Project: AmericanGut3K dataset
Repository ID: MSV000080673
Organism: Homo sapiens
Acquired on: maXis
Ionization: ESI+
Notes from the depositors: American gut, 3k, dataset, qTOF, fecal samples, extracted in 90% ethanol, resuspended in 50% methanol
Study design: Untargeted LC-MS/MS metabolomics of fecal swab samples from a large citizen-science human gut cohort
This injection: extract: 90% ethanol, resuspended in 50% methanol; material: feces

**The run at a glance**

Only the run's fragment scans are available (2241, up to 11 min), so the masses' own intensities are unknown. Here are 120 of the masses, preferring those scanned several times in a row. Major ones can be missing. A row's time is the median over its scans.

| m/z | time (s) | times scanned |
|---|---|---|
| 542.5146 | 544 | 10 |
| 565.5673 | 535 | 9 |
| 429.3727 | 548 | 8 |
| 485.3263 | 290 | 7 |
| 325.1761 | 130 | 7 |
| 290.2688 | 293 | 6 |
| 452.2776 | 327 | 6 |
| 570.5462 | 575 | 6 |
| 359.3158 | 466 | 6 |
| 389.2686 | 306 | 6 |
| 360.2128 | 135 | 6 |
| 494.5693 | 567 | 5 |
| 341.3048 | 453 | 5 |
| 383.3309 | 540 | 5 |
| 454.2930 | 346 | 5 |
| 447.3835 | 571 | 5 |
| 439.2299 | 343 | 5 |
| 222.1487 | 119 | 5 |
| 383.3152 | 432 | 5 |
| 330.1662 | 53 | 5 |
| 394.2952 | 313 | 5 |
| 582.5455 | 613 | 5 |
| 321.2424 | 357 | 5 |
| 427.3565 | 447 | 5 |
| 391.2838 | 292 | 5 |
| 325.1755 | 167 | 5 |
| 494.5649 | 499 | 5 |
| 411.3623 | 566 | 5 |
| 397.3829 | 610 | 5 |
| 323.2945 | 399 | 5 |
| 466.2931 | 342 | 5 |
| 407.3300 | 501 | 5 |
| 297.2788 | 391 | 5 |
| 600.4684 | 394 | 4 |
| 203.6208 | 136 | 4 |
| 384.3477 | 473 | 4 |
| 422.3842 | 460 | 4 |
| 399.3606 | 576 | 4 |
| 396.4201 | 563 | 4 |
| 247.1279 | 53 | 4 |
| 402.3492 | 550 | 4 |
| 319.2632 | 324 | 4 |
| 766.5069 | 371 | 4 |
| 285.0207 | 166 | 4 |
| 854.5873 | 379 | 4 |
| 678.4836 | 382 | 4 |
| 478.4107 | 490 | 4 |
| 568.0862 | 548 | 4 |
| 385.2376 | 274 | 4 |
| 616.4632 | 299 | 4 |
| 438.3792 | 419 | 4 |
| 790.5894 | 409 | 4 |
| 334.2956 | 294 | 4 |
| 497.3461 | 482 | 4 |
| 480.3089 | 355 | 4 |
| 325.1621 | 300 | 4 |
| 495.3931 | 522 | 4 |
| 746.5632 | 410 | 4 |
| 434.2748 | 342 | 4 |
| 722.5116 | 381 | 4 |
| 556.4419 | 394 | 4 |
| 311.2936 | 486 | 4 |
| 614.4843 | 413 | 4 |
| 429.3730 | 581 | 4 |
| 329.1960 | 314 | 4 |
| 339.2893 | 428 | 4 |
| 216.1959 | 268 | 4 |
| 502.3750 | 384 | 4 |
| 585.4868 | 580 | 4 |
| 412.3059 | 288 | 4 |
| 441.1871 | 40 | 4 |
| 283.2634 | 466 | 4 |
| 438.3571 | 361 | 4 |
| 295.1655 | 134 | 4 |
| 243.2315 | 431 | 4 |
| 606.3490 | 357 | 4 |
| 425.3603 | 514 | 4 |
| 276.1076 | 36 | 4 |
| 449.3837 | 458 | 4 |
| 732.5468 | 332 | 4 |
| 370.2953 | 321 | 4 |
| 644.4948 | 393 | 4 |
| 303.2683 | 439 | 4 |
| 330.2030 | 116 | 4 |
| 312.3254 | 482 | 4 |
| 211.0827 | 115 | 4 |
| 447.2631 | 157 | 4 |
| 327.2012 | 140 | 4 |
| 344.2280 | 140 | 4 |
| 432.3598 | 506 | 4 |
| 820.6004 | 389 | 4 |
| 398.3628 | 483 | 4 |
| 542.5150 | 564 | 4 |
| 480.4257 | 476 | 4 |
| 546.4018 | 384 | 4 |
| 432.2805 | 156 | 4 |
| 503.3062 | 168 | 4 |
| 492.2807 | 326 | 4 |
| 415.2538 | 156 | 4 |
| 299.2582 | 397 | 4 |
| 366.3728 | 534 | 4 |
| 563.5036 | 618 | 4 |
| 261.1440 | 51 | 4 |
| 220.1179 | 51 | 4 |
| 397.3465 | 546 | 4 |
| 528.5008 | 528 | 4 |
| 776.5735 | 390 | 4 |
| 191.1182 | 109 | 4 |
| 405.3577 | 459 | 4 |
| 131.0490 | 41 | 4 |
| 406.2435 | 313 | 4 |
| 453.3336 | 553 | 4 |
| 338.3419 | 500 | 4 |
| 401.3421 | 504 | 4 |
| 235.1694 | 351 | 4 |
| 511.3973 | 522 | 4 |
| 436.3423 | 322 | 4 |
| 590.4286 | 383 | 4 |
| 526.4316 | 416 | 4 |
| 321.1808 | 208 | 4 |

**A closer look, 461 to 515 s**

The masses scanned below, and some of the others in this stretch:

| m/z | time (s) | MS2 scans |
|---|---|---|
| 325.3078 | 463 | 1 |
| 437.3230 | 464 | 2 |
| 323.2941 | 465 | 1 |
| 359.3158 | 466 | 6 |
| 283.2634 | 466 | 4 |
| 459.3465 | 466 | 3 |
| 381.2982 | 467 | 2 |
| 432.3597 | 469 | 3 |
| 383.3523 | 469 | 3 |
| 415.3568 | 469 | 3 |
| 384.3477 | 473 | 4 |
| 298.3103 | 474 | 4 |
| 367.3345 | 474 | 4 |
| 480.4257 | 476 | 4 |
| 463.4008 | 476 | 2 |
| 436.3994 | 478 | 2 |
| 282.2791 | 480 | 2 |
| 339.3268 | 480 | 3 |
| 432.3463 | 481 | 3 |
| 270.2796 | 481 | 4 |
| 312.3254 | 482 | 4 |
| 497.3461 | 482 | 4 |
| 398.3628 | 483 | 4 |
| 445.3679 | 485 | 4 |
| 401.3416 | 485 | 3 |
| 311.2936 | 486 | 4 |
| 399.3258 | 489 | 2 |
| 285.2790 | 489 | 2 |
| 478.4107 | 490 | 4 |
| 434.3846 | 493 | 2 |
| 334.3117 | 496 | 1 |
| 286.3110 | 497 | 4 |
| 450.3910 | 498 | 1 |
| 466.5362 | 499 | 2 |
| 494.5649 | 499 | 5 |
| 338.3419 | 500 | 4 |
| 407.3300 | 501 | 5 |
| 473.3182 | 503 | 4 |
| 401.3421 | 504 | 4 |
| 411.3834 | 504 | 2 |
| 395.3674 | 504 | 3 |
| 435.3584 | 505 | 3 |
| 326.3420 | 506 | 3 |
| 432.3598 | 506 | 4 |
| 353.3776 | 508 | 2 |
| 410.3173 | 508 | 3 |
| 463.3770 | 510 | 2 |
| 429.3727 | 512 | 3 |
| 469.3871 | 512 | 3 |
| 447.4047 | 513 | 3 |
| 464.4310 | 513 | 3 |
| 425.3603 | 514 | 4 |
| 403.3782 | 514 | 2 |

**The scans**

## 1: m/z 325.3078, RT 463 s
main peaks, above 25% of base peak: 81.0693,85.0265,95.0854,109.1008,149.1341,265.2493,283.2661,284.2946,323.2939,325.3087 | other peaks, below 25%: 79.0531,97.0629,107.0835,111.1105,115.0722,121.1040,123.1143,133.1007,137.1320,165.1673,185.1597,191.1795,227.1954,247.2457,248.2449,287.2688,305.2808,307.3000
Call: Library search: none. No formula scored well. Small ions: 137.1320 C10H17+, 109.1008 C8H13+, 95.0854 C7H11+, 81.0693 C6H9+.

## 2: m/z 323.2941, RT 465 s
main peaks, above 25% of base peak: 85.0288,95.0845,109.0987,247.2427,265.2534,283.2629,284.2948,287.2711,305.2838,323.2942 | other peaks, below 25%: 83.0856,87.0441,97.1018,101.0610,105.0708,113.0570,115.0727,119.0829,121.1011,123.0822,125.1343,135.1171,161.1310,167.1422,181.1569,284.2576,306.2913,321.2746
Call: Ion formula C21H39O2+; adduct and structure open.

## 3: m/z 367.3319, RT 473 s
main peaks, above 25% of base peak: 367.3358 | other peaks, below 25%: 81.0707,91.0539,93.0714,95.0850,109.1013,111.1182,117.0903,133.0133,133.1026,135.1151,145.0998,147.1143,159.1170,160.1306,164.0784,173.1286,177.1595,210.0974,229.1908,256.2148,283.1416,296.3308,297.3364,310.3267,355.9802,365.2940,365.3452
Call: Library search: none. No formula scored well. Small ions: 173.1286 C8H17N2O2+, 117.0903 C6H13O2+, 109.1013 C8H13+, 95.0850 C7H11+, 91.0539 C7H7+. Possible markers: 91.0539 (benzyl or tropylium).

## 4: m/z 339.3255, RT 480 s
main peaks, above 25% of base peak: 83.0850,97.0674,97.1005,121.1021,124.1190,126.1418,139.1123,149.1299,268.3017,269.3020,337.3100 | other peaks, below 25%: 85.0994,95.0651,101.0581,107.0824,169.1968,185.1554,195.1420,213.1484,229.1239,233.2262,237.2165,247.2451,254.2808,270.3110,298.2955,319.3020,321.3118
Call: Tentative composition C22H43O2+.

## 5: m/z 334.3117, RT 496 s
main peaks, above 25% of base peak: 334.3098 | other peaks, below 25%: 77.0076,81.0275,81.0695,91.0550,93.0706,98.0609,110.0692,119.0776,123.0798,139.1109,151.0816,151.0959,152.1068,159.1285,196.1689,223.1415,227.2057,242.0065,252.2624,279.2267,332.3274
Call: Tentative composition C22H40NO+. This scan alone may not settle the call.

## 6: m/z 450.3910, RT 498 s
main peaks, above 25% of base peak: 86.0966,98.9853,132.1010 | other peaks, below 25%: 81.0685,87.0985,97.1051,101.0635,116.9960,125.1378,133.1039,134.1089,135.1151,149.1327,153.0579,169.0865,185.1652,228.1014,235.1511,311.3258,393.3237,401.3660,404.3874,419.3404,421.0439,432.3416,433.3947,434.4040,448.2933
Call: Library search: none. No formula scored well. Small ions: 132.1010 C6H14NO2+, 86.0966 C5H12N+. Possible markers: 86.0966 (leucine or isoleucine immonium).

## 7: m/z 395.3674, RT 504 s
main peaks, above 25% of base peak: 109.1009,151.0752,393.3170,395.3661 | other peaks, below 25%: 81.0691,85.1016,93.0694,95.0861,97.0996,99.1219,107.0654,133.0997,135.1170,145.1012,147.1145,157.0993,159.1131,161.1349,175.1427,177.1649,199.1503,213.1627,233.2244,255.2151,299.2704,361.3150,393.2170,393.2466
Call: Tentative composition C29H47+.

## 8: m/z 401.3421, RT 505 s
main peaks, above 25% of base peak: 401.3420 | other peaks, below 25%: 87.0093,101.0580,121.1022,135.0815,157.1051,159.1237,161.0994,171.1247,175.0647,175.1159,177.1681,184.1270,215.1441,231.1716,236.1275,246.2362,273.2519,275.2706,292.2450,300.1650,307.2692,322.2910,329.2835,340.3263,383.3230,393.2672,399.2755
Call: Ion formula C27H45O2+; adduct and structure open. This scan alone may not settle the call.

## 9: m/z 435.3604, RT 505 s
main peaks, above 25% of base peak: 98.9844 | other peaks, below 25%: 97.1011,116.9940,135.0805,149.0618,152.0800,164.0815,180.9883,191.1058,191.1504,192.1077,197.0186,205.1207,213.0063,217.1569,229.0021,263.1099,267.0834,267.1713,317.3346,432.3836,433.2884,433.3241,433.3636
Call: Tentative composition C24H52O4P+. Estimated probability 0.69.
Chance of each structure for C24H51O4P [M+H]+: Tris(2-ethylhexyl)phosphate, CCCCC(CC)COP(=O)(OCC(CC)CCCC)OCC(CC)CCCC, p=25% | didodecyl hydrogen phosphate, CCCCCCCCCCCCOP(=O)(O)OCCCCCCCCCCCC, p=4% | none of these, p=71%
Assigned peaks: 267.1713: C12H28O4P+ loss of C12H24 | 98.9844: H4O4P+

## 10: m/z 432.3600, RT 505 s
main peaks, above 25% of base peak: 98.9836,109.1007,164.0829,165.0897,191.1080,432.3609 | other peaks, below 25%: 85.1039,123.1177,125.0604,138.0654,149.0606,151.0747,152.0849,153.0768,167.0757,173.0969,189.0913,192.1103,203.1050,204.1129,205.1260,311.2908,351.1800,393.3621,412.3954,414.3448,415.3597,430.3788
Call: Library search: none. No formula scored well. Small ions: 153.0768 C6H9N4O+, 138.0654 C6H8N3O+, 109.1007 C8H13+.

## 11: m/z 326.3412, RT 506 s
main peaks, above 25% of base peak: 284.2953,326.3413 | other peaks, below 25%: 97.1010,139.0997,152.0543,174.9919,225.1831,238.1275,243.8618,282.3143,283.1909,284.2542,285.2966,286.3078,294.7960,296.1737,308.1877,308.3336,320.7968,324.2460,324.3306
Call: Tentative composition C21H44NO+.

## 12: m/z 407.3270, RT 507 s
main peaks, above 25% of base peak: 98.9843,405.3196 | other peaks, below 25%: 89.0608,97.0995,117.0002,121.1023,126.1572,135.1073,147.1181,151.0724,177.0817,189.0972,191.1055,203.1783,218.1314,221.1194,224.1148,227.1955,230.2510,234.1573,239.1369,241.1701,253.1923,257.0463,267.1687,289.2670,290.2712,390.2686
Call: Tentative composition C22H48O4P+. This scan alone may not settle the call. Estimated probability 0.78.
Assigned peaks: 203.1783: C15H23+ | 98.9843: H4O4P+

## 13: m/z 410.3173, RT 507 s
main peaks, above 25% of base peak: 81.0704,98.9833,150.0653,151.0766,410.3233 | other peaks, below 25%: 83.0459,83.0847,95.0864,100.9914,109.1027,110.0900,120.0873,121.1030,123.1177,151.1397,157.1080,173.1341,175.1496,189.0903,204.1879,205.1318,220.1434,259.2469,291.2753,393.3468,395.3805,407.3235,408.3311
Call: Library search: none. No formula scored well. Small ions: 157.1080 C6H13N4O+, 150.0653 C7H8N3O+.

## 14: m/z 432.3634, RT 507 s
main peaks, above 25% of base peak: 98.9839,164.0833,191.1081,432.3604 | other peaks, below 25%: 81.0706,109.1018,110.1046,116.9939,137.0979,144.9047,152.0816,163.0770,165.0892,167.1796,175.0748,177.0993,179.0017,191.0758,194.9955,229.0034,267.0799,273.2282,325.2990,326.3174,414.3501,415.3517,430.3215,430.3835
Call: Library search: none. No formula scored well. Small ions: 152.0816 C7H10N3O+.

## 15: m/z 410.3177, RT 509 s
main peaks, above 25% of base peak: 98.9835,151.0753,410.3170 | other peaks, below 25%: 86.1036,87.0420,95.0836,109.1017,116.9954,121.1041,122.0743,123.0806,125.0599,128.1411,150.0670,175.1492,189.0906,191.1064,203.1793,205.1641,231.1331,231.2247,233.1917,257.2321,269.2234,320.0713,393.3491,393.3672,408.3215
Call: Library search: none. No formula scored well. Small ions: 151.0753 C9H11O2+, 125.0599 C7H9O2+, 123.0806 C8H11O+.

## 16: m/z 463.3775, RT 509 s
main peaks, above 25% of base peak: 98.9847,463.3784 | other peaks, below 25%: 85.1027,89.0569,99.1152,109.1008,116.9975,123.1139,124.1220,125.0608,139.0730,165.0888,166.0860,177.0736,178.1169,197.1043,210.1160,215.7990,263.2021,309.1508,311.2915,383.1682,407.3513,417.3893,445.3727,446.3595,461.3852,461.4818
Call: Ion formula C29H51O4+; adduct and structure open. This scan alone may not settle the call. Much of the strong signal is not assigned to this ion.

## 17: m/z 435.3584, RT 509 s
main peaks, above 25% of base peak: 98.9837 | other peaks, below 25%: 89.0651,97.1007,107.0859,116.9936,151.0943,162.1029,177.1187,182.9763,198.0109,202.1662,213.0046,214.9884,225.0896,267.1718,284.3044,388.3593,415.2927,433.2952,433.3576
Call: [M+H]+ of C24H51O4P; a weak lead is Tris(2-ethylhexyl)phosphate, CCCCC(CC)COP(=O)(OCC(CC)CCCC)OCC(CC)CCCC or something close to it. This scan alone may not settle the call. Estimated probability 0.59.
Chance of each structure for C24H51O4P [M+H]+: Tris(2-ethylhexyl)phosphate, CCCCC(CC)COP(=O)(OCC(CC)CCCC)OCC(CC)CCCC, p=35% | trioctyl phosphate, CCCCCCCCOP(=O)(OCCCCCCCC)OCCCCCCCC, p=3% | didodecyl hydrogen phosphate, CCCCCCCCCCCCOP(=O)(O)OCCCCCCCCCCCC, p=3% | none of these, p=59%
Assigned peaks: 267.1718: C12H28O4P+ loss of C12H24 | 98.9837: H4O4P+

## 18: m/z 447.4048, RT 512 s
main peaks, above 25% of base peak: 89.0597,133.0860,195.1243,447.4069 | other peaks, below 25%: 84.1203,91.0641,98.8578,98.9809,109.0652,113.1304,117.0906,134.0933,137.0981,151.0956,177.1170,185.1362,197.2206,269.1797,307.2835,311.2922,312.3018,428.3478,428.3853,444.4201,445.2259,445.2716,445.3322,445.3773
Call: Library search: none. No formula scored well. Small ions: 133.0860 C6H13O3+, 117.0906 C6H13O2+, 89.0597 C4H9O2+. Possible markers: 133.0860 (polyethylene glycol unit), 89.0597 (polyethylene glycol unit).

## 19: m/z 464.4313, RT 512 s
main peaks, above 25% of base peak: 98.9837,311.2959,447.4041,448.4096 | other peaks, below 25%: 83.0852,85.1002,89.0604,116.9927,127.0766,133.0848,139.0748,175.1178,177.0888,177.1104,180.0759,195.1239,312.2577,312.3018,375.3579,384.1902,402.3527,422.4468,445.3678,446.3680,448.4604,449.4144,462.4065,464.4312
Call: [M+NH4]+ of C26H54O5; a weak lead is 2-[2-[2-(2-octadecoxyethoxy)ethoxy]ethoxy]ethanol, CCCCCCCCCCCCCCCCCCOCCOCCOCCOCCO or something close to it.

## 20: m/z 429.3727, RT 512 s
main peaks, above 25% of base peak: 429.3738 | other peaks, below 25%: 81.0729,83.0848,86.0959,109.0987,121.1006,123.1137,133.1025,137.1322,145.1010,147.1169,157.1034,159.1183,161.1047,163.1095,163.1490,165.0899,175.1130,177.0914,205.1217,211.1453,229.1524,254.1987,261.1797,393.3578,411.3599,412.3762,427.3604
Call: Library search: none. No formula scored well. Small ions: 147.1169 C11H15+, 145.1010 C11H13+, 137.1322 C10H17+, 121.1006 C9H13+, 86.0959 C5H12N+.

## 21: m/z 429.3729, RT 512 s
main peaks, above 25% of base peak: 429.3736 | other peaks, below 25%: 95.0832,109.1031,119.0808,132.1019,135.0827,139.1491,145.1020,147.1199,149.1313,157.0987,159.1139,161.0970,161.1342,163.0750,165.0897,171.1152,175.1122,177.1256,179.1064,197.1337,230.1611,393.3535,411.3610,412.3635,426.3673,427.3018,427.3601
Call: Tentative composition C29H49O2+.

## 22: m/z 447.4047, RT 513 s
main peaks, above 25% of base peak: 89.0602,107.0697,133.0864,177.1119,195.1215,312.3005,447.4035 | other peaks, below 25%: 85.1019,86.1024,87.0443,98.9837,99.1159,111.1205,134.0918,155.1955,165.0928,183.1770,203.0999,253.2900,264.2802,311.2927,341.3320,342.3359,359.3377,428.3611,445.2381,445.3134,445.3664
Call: Appears at about the same time as scan 19, and the two masses fit one molecule, C26H54O5, as [M+NH4]+ there and [M+H]+ here. The ion is then C26H55O5+.
Chance of each structure for C26H54O5 [M+H]+: 2-[2-[2-(2-octadecoxyethoxy)ethoxy]ethoxy]ethanol, CCCCCCCCCCCCCCCCCCOCCOCCOCCOCCO, p=27% | 1-[2-[2-[2-(2-octoxyethoxy)ethoxy]ethoxy]ethoxy]decane, CCCCCCCCCCOCCOCCOCCOCCOCCCCCCCC, p=5% | 1-[2-[2-[2-(2-hexoxyethoxy)ethoxy]ethoxy]ethoxy]dodecane, CCCCCCCCCCCCOCCOCCOCCOCCOCCCCCC, p=4% | 1-[2-[2-[2-(2-pentoxyethoxy)ethoxy]ethoxy]ethoxy]tridecane, CCCCCCCCCCCCCOCCOCCOCCOCCOCCCCC, p=4% | none of these, p=60%
Assigned peaks: 447.4035: precursor | 195.1215: C8H19O5+ | 107.0697: C4H11O3+ | 99.1159: C7H15+ | 87.0443: C4H7O2+ | 85.1019: C6H13+

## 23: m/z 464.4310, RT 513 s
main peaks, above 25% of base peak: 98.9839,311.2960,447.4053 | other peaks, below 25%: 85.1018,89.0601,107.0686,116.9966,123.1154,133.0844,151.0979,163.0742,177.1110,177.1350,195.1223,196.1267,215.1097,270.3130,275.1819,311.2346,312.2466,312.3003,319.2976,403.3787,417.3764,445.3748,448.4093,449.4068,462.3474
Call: Tentative composition C26H58NO5+.

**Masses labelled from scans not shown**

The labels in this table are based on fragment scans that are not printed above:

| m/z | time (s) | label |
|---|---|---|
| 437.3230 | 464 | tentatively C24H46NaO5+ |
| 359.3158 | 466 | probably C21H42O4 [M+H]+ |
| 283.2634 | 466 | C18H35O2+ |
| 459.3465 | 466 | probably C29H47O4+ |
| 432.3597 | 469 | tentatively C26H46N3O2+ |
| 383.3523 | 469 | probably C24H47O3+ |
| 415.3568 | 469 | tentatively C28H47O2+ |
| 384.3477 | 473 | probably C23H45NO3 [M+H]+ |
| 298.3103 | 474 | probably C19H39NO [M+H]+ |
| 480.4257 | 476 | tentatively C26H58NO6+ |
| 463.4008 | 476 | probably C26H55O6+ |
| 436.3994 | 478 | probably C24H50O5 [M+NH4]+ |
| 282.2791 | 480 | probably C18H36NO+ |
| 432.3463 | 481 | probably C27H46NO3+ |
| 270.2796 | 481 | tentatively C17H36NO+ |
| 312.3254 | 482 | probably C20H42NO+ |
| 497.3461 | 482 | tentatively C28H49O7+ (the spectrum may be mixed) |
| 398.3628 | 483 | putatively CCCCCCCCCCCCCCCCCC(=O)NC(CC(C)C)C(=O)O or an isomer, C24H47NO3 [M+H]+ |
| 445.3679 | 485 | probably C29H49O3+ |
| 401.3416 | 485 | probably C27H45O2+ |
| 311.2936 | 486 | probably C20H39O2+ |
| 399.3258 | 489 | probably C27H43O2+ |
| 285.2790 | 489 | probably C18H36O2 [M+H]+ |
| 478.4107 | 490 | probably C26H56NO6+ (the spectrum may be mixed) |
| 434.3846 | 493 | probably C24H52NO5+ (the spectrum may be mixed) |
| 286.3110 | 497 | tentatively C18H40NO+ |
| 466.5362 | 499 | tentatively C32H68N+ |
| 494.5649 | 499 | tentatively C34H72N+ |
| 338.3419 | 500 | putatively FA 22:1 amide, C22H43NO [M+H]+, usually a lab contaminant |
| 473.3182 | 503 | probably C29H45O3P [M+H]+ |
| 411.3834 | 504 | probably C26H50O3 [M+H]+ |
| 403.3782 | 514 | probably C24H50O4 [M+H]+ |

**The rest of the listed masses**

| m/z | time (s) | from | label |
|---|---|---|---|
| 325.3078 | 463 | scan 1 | unassigned |
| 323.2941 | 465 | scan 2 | probably C21H39O2+ |
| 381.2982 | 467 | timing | probably [M+Na]+ of the molecule that gives 359.3158 (C21H42O4) |
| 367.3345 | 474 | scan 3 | unassigned |
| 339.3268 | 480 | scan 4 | tentatively C22H43O2+ |
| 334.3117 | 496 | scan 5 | tentatively C22H40NO+ |
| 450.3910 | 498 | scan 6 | unassigned |
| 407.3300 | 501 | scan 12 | tentatively C22H48O4P+ |
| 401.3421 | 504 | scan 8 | probably C27H45O2+ |
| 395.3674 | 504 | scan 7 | tentatively C29H47+ |
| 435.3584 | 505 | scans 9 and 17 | tentatively Tris(2-ethylhexyl)phosphate or an isomer, C24H51O4P [M+H]+, usually a lab contaminant |
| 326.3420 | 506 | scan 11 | tentatively C21H44NO+ |
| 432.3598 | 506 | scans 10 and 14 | unassigned |
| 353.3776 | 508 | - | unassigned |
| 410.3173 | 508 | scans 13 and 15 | unassigned |
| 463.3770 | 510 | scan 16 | probably C29H51O4+ (the spectrum may be mixed) |
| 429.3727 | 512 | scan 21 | tentatively C29H49O2+ |
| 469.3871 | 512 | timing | probably [M+Na]+ of the molecule that gives 464.4310 (C26H54O5), usually a lab contaminant |
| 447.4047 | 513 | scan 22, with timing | probably [M+H]+ of the molecule that gives 464.4310 (C26H54O5), usually a lab contaminant |
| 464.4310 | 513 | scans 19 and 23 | tentatively 2-[2-[2-(2-octadecoxyethoxy)ethoxy]ethoxy]ethanol or an isomer, C26H54O5 [M+NH4]+, usually a lab contaminant |
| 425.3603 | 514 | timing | probably [M+Na]+ of the molecule that gives 403.3782 (C24H50O4) |

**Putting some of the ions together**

- At 466 s, 2 masses probably come from one molecule, C21H42O4: 359.3158 [M+H]+ and 381.2982 [M+Na]+.
- At 513 s, 3 masses probably come from one molecule, tentatively 2-[2-[2-(2-octadecoxyethoxy)ethoxy]ethoxy]ethanol or an isomer (C26H54O5), usually a lab contaminant: 464.4310 [M+NH4]+, 447.4047 [M+H]+ and 469.3871 [M+Na]+.
- At 514 s, 2 masses probably come from one molecule, C24H50O4: 403.3782 [M+H]+ and 425.3603 [M+Na]+.